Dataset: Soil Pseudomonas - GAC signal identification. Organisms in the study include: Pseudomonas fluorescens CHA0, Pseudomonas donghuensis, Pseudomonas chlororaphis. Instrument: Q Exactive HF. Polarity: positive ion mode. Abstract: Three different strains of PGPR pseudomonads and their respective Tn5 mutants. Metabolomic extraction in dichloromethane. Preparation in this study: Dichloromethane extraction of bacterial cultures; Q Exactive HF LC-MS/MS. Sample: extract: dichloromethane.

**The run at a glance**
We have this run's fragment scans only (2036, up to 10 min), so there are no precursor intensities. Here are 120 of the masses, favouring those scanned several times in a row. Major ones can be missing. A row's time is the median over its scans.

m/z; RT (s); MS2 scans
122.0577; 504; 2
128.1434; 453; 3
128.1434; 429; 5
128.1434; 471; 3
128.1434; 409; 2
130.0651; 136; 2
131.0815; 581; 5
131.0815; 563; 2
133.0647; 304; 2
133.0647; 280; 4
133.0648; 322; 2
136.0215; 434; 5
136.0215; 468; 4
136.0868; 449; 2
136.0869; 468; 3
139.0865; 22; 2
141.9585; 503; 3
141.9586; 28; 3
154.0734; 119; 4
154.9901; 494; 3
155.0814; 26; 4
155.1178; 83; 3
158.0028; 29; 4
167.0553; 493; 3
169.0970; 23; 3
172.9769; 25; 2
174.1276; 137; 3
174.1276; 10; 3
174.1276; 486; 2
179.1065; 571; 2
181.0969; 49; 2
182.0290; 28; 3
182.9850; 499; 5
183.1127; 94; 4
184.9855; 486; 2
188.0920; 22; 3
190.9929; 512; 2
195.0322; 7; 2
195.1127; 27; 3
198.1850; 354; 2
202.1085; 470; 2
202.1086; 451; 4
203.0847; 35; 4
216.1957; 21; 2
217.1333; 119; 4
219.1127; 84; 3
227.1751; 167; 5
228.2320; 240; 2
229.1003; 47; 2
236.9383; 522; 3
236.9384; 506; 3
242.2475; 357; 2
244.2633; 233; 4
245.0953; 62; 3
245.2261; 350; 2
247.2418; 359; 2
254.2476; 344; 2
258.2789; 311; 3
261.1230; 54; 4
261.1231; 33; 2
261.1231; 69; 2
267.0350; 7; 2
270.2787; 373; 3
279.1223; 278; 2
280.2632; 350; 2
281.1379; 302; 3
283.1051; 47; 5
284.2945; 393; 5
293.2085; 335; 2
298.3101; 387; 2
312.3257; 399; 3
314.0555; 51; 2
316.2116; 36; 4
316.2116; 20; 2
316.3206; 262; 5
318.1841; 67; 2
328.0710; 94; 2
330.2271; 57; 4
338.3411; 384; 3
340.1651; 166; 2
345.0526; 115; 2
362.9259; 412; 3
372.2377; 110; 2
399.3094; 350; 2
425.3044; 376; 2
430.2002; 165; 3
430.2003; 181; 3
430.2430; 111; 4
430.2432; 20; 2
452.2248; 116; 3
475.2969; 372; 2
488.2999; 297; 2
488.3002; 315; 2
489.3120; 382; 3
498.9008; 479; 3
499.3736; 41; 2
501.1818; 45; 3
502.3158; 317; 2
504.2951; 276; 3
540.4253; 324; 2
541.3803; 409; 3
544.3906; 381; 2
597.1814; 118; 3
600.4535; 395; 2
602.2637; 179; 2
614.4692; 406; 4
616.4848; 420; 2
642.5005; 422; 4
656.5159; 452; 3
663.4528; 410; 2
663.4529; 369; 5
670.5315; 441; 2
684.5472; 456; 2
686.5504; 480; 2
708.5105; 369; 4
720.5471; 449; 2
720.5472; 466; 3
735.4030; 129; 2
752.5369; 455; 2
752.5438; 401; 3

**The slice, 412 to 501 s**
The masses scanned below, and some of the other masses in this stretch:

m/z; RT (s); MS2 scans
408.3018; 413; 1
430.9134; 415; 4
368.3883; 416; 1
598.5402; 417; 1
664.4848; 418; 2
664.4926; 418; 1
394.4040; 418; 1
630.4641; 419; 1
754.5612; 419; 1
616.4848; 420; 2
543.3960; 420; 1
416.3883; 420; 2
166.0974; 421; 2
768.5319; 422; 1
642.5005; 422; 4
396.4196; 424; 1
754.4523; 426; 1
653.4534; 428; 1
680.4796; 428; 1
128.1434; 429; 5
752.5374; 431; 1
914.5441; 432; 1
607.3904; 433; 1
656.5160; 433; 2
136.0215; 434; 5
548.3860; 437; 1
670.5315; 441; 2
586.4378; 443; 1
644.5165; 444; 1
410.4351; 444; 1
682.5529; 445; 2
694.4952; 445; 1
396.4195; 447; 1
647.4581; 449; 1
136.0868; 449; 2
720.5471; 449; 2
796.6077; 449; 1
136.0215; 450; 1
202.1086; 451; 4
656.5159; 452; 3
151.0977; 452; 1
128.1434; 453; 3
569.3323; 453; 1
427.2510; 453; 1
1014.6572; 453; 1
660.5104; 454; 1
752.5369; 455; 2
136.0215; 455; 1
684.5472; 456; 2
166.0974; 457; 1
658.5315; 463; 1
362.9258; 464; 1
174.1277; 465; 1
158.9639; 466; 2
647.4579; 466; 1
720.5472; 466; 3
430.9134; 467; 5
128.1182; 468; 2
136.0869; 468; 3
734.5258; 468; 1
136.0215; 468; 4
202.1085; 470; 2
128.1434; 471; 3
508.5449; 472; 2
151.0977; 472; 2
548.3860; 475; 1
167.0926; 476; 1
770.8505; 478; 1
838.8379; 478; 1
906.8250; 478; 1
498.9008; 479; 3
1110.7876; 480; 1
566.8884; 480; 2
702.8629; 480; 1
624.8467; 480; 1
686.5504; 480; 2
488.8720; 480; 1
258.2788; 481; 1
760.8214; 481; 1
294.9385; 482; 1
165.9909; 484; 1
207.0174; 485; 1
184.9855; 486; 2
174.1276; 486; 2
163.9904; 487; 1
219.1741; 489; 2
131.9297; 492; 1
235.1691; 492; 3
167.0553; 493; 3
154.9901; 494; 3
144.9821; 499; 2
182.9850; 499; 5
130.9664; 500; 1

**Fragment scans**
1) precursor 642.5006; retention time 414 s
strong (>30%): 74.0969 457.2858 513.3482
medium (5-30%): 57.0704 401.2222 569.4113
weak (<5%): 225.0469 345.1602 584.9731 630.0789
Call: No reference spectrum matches. No formula scored well. Small ions: 74.0969 C4H12N+, 57.0704 C4H9+.

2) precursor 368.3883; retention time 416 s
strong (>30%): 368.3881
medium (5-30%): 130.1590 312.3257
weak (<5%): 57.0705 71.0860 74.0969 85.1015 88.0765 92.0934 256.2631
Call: [M+H]+ of C24H49NO; a weak lead is N,N-dibutylhexadecanamide, CCCCCCCCCCCCCCCC(=O)N(CCCC)CCCC or something close to it.

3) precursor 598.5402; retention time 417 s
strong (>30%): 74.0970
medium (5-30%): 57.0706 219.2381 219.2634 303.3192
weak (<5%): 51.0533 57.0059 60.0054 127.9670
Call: Ion formula probably C36H72NO5+. A better scan would help confirm this.

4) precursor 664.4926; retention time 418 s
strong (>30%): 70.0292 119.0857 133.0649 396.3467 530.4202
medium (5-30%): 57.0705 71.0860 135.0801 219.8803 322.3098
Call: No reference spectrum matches. No formula scored well. Small ions: 119.0857 C9H11+, 71.0860 C5H11+, 70.0292 C3H4NO+.

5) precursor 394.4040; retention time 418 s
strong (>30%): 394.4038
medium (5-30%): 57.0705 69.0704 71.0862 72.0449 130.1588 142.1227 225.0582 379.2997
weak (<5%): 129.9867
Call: Assigned ions: 142.1227 C8H16NO+, 57.0705 C4H9+. Ion formula probably C26H52NO+.

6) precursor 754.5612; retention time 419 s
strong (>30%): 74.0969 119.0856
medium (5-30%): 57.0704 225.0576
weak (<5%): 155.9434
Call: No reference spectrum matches. Ranked ion formulas (unconfirmed): C46H76NO7+, score 0.71. Top candidate: [M+H]+ of C46H75NO7. Small ions: 119.0856 C9H11+, 74.0969 C4H12N+, 57.0704 C4H9+.

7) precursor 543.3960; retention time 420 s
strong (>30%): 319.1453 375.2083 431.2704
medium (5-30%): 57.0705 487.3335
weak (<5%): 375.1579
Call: Assigned ions: 375.2083 C22H32O3P+, 319.1453 C18H24O3P+. Ion formula probably C34H56O3P+. Likely class: Benzene and substituted derivatives.

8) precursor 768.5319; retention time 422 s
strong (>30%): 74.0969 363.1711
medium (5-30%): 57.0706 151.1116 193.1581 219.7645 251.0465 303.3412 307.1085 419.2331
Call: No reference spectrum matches. No formula scored well. Small ions: 151.1116 C10H15O+, 74.0969 C4H12N+.

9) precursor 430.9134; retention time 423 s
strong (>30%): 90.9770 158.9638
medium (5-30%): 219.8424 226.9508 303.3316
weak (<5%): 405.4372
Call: Reads as salt cluster ion.

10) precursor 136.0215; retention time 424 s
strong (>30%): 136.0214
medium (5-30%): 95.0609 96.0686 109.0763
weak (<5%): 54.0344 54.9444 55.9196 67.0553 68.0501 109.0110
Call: Ion formula probably C7H6NS+.

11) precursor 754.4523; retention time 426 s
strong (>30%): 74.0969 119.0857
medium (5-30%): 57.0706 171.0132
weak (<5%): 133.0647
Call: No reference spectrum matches. No formula scored well. Small ions: 119.0857 C9H11+, 74.0969 C4H12N+.

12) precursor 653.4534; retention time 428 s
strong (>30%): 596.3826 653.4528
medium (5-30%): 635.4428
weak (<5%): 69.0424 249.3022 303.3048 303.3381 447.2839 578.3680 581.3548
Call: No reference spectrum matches. Ranked ion formulas (unconfirmed): C39H61N2O6+, score 0.29.

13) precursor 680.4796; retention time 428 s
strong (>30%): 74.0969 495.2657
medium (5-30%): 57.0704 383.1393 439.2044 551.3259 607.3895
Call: Ion formula probably C42H67NO4P+.

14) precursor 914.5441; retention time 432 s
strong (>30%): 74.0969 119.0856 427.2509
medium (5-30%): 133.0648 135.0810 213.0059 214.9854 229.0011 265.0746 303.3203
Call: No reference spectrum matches. No formula scored well. Small ions: 135.0810 C9H11O+, 133.0648 C9H9O+, 119.0856 C9H11+, 74.0969 C4H12N+.

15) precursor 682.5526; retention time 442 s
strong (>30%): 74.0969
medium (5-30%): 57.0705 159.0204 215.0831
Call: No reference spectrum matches. Ranked ion formulas (unconfirmed): C40H77NO5P+, score 0.37. Small ions: 74.0969 C4H12N+.

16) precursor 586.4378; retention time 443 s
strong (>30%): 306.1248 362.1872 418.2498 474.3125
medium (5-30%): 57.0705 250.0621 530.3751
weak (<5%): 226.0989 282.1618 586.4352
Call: C36H61NO3P+; most likely C36H60NO3P as [M+H]+. No structure assigned.

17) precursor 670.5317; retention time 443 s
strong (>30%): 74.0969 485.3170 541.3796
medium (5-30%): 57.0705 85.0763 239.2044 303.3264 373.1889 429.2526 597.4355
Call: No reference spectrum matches. No formula scored well. Small ions: 85.0763 C4H9N2+, 74.0969 C4H12N+.

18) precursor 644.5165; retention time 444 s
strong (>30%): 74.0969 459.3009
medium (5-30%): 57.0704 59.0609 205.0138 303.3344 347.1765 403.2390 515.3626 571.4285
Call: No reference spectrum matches. No formula scored well. Small ions: 74.0969 C4H12N+, 59.0609 C2H7N2+, 57.0704 C4H9+.

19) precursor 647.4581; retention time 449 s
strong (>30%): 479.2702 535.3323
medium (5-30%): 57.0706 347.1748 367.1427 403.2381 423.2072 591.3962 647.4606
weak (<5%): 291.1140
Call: Ion formula probably C42H64O3P+.

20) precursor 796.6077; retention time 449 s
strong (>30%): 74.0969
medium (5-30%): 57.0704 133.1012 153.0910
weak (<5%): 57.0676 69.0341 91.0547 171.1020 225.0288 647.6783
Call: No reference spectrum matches. No formula scored well. Small ions: 133.1012 C10H13+, 74.0969 C4H12N+, 57.0704 C4H9+.

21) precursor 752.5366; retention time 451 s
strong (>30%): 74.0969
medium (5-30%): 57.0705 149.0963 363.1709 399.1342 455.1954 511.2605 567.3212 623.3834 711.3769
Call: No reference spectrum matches. No formula scored well. Small ions: 149.0963 C10H13O+, 74.0969 C4H12N+.

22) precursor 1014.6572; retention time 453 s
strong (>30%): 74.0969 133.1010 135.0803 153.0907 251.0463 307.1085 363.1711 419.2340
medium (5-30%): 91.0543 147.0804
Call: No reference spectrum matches. No formula scored well. Small ions: 147.0804 C10H11O+, 135.0803 C9H11O+, 133.1010 C10H13+, 91.0543 C7H7+, 74.0969 C4H12N+. Often a marker: 91.0543 (benzyl or tropylium); isomers are possible.

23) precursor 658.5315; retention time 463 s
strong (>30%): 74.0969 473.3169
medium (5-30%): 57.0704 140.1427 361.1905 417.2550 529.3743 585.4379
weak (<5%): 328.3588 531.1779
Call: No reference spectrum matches. No formula scored well. Small ions: 74.0969 C4H12N+, 57.0704 C4H9+.

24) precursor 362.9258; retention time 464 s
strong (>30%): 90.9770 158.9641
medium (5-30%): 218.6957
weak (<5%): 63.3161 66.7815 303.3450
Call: Reads as salt cluster ion. A better scan would help confirm this.

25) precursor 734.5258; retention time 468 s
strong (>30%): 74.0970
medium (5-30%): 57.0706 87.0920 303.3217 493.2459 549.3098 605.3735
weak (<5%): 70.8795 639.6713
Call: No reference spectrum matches. No formula scored well. Small ions: 87.0920 C4H11N2+, 74.0970 C4H12N+.

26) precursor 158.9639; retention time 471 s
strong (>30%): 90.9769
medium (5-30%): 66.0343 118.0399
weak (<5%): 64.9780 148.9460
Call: Reads as salt cluster ion.

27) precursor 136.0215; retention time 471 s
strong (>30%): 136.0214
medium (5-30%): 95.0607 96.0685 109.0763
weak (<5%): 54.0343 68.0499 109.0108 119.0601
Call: Fragment formulas: 109.0108 C6H5S+, 54.0343 C3H4N+. Ion formula probably C7H6NS+.

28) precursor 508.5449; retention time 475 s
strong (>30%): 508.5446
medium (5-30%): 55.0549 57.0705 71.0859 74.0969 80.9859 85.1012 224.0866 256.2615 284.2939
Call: Assigned ions: 85.1012 C6H13+, 74.0969 C4H12N+, 71.0859 C5H11+, 57.0705 C4H9+, 55.0549 C4H7+. C34H70NO+; most likely C34H69NO as [M+H]+. No structure assigned.

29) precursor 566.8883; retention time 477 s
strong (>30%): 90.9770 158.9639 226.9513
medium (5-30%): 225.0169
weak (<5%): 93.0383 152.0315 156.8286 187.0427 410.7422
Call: Reads as salt cluster ion.

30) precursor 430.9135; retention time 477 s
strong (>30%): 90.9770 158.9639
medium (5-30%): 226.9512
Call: Reads as salt cluster ion.

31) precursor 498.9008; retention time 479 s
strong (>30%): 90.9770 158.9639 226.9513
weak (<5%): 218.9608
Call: Reads as salt cluster ion.

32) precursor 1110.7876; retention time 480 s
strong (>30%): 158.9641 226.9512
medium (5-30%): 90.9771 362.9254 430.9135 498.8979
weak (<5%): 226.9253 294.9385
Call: Reads as salt cluster ion.

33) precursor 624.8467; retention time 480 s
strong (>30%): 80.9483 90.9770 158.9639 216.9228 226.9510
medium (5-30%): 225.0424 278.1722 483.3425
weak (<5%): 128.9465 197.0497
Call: Reads as inorganic or metal-containing ion.

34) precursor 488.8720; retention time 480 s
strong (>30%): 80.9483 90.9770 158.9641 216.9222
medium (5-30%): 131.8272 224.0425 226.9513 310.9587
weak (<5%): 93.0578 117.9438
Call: Reads as inorganic or metal-containing ion.

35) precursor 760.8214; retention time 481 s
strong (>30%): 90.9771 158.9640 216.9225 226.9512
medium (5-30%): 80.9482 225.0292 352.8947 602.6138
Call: Likely salt cluster ion: C10H10O20ClNa12+.

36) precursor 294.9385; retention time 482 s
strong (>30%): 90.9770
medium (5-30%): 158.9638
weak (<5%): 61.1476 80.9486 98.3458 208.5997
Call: Reads as salt cluster ion.

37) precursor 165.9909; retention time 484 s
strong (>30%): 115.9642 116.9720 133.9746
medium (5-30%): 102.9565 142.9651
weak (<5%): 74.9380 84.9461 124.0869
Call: Reads as inorganic or metal-containing ion.

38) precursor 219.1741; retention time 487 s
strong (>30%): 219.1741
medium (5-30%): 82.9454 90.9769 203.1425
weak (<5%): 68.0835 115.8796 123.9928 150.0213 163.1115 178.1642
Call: Ion formula C15H23O+; adduct and structure open. A better scan would help confirm this.

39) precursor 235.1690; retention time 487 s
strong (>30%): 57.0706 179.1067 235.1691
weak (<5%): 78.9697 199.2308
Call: [M+H]+ of C15H22O2; a weak lead is 3,5-Ditert-butyl-4-hydroxybenzaldehyde, CC(C)(C)c1cc(C=O)cc(C(C)(C)C)c1O or something close to it.
Structure candidates for C15H22O2 [M+H]+, most likely first:
3,5-Ditert-butyl-4-hydroxybenzaldehyde, CC(C)(C)c1cc(C=O)cc(C(C)(C)C)c1O 0.47
3,5-Di-tert-butylsalicylaldehyde, CC(C)(C)c1cc(C=O)c(O)c(C(C)(C)C)c1 0.08
other 0.45

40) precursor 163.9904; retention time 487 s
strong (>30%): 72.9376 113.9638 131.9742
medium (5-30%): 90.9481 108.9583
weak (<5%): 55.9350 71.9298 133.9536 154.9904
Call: Reads as inorganic or metal-containing ion.

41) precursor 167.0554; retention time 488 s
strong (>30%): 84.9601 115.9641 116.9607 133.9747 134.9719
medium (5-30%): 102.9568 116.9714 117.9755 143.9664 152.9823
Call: Reads as inorganic or metal-containing ion.

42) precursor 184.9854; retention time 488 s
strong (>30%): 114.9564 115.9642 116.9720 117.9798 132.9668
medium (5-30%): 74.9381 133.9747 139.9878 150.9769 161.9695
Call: Reads as inorganic or metal-containing ion.

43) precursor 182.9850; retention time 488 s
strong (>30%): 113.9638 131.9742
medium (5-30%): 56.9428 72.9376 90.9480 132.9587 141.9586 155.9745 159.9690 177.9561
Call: Reads as inorganic or metal-containing ion.

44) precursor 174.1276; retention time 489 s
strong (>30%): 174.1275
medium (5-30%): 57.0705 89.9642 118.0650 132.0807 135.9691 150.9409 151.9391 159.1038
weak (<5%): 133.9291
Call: Fragment formulas: 132.0807 C9H10N+, 57.0705 C4H9+. [M+H]+ of C12H15N, probably 2,2,4-Trimethyl-1,2-dihydroquinoline, CC1=CC(C)(C)Nc2ccccc21.

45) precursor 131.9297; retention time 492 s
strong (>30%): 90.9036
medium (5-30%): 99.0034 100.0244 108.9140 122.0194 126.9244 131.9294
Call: Likely iron adduct ion: FeC2H3NCl+.

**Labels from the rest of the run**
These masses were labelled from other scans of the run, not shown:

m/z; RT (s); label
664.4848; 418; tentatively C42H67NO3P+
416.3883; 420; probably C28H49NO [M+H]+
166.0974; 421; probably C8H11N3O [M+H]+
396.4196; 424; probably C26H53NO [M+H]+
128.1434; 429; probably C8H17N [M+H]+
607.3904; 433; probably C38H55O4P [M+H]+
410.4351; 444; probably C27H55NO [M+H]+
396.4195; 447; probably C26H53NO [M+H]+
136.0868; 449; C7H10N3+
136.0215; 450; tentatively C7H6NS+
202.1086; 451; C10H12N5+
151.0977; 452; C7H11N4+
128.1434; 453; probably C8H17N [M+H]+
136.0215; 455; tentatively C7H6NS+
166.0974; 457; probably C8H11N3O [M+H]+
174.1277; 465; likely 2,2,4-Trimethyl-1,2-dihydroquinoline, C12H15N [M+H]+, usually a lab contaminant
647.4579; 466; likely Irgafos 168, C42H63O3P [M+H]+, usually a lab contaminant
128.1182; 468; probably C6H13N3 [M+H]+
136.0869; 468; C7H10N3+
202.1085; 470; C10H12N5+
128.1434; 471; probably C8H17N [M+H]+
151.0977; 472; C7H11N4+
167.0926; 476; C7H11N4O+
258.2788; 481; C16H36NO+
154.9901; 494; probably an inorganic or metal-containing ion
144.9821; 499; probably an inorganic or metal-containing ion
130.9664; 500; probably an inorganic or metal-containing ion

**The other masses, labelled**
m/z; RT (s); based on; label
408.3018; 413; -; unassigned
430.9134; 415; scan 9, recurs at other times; probably a salt cluster ion (perhaps background, or a peak's tail)
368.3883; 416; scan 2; tentatively N,N-dibutylhexadecanamide or an isomer, C24H49NO [M+H]+, usually a lab contaminant
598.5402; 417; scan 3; tentatively C36H72NO5+
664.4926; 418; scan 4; unassigned
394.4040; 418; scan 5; tentatively C26H52NO+
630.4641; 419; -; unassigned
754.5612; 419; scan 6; unassigned
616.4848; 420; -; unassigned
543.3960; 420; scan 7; tentatively C34H56O3P+
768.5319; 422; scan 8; unassigned
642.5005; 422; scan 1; unassigned
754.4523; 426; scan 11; unassigned
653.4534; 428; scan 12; unassigned
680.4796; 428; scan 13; tentatively C42H67NO4P+
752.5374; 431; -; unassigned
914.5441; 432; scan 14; unassigned
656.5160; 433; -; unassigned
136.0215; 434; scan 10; tentatively C7H6NS+
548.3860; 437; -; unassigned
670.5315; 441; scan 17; unassigned
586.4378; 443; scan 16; probably C36H60NO3P [M+H]+
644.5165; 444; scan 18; unassigned
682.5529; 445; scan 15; unassigned
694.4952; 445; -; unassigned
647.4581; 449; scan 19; tentatively C42H64O3P+
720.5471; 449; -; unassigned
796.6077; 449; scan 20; unassigned
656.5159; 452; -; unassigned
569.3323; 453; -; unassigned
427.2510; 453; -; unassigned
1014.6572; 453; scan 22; unassigned
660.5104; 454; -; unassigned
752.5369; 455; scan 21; unassigned
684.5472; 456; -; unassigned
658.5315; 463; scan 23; unassigned
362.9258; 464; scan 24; probably a salt cluster ion
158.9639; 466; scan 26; probably a salt cluster ion
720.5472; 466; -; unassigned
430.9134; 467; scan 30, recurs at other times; probably a salt cluster ion (perhaps background, or a peak's tail)
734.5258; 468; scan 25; unassigned
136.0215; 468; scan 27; tentatively C7H6NS+
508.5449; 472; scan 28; probably C34H69NO [M+H]+
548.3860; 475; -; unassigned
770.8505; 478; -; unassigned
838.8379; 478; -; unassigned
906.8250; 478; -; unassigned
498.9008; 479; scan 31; probably a salt cluster ion
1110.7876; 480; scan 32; probably a salt cluster ion
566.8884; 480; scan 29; probably a salt cluster ion
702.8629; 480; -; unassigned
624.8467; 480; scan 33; probably an inorganic or metal-containing ion
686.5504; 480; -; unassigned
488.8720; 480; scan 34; probably an inorganic or metal-containing ion
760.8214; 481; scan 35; probably a salt cluster ion
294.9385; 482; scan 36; probably a salt cluster ion
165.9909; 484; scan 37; probably an inorganic or metal-containing ion
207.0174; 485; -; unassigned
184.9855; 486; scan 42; probably an inorganic or metal-containing ion
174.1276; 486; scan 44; likely 2,2,4-Trimethyl-1,2-dihydroquinoline, C12H15N [M+H]+, usually a lab contaminant
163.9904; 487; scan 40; probably an inorganic or metal-containing ion
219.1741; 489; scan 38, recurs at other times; probably C15H23O+ (perhaps background, or a peak's tail)
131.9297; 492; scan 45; probably an iron adduct ion
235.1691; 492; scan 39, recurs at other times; tentatively 3,5-Ditert-butyl-4-hydroxybenzaldehyde or an isomer, C15H22O2 [M+H]+, usually a lab contaminant (perhaps background, or a peak's tail)
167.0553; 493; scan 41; probably an inorganic or metal-containing ion
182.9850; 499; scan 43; probably an inorganic or metal-containing ion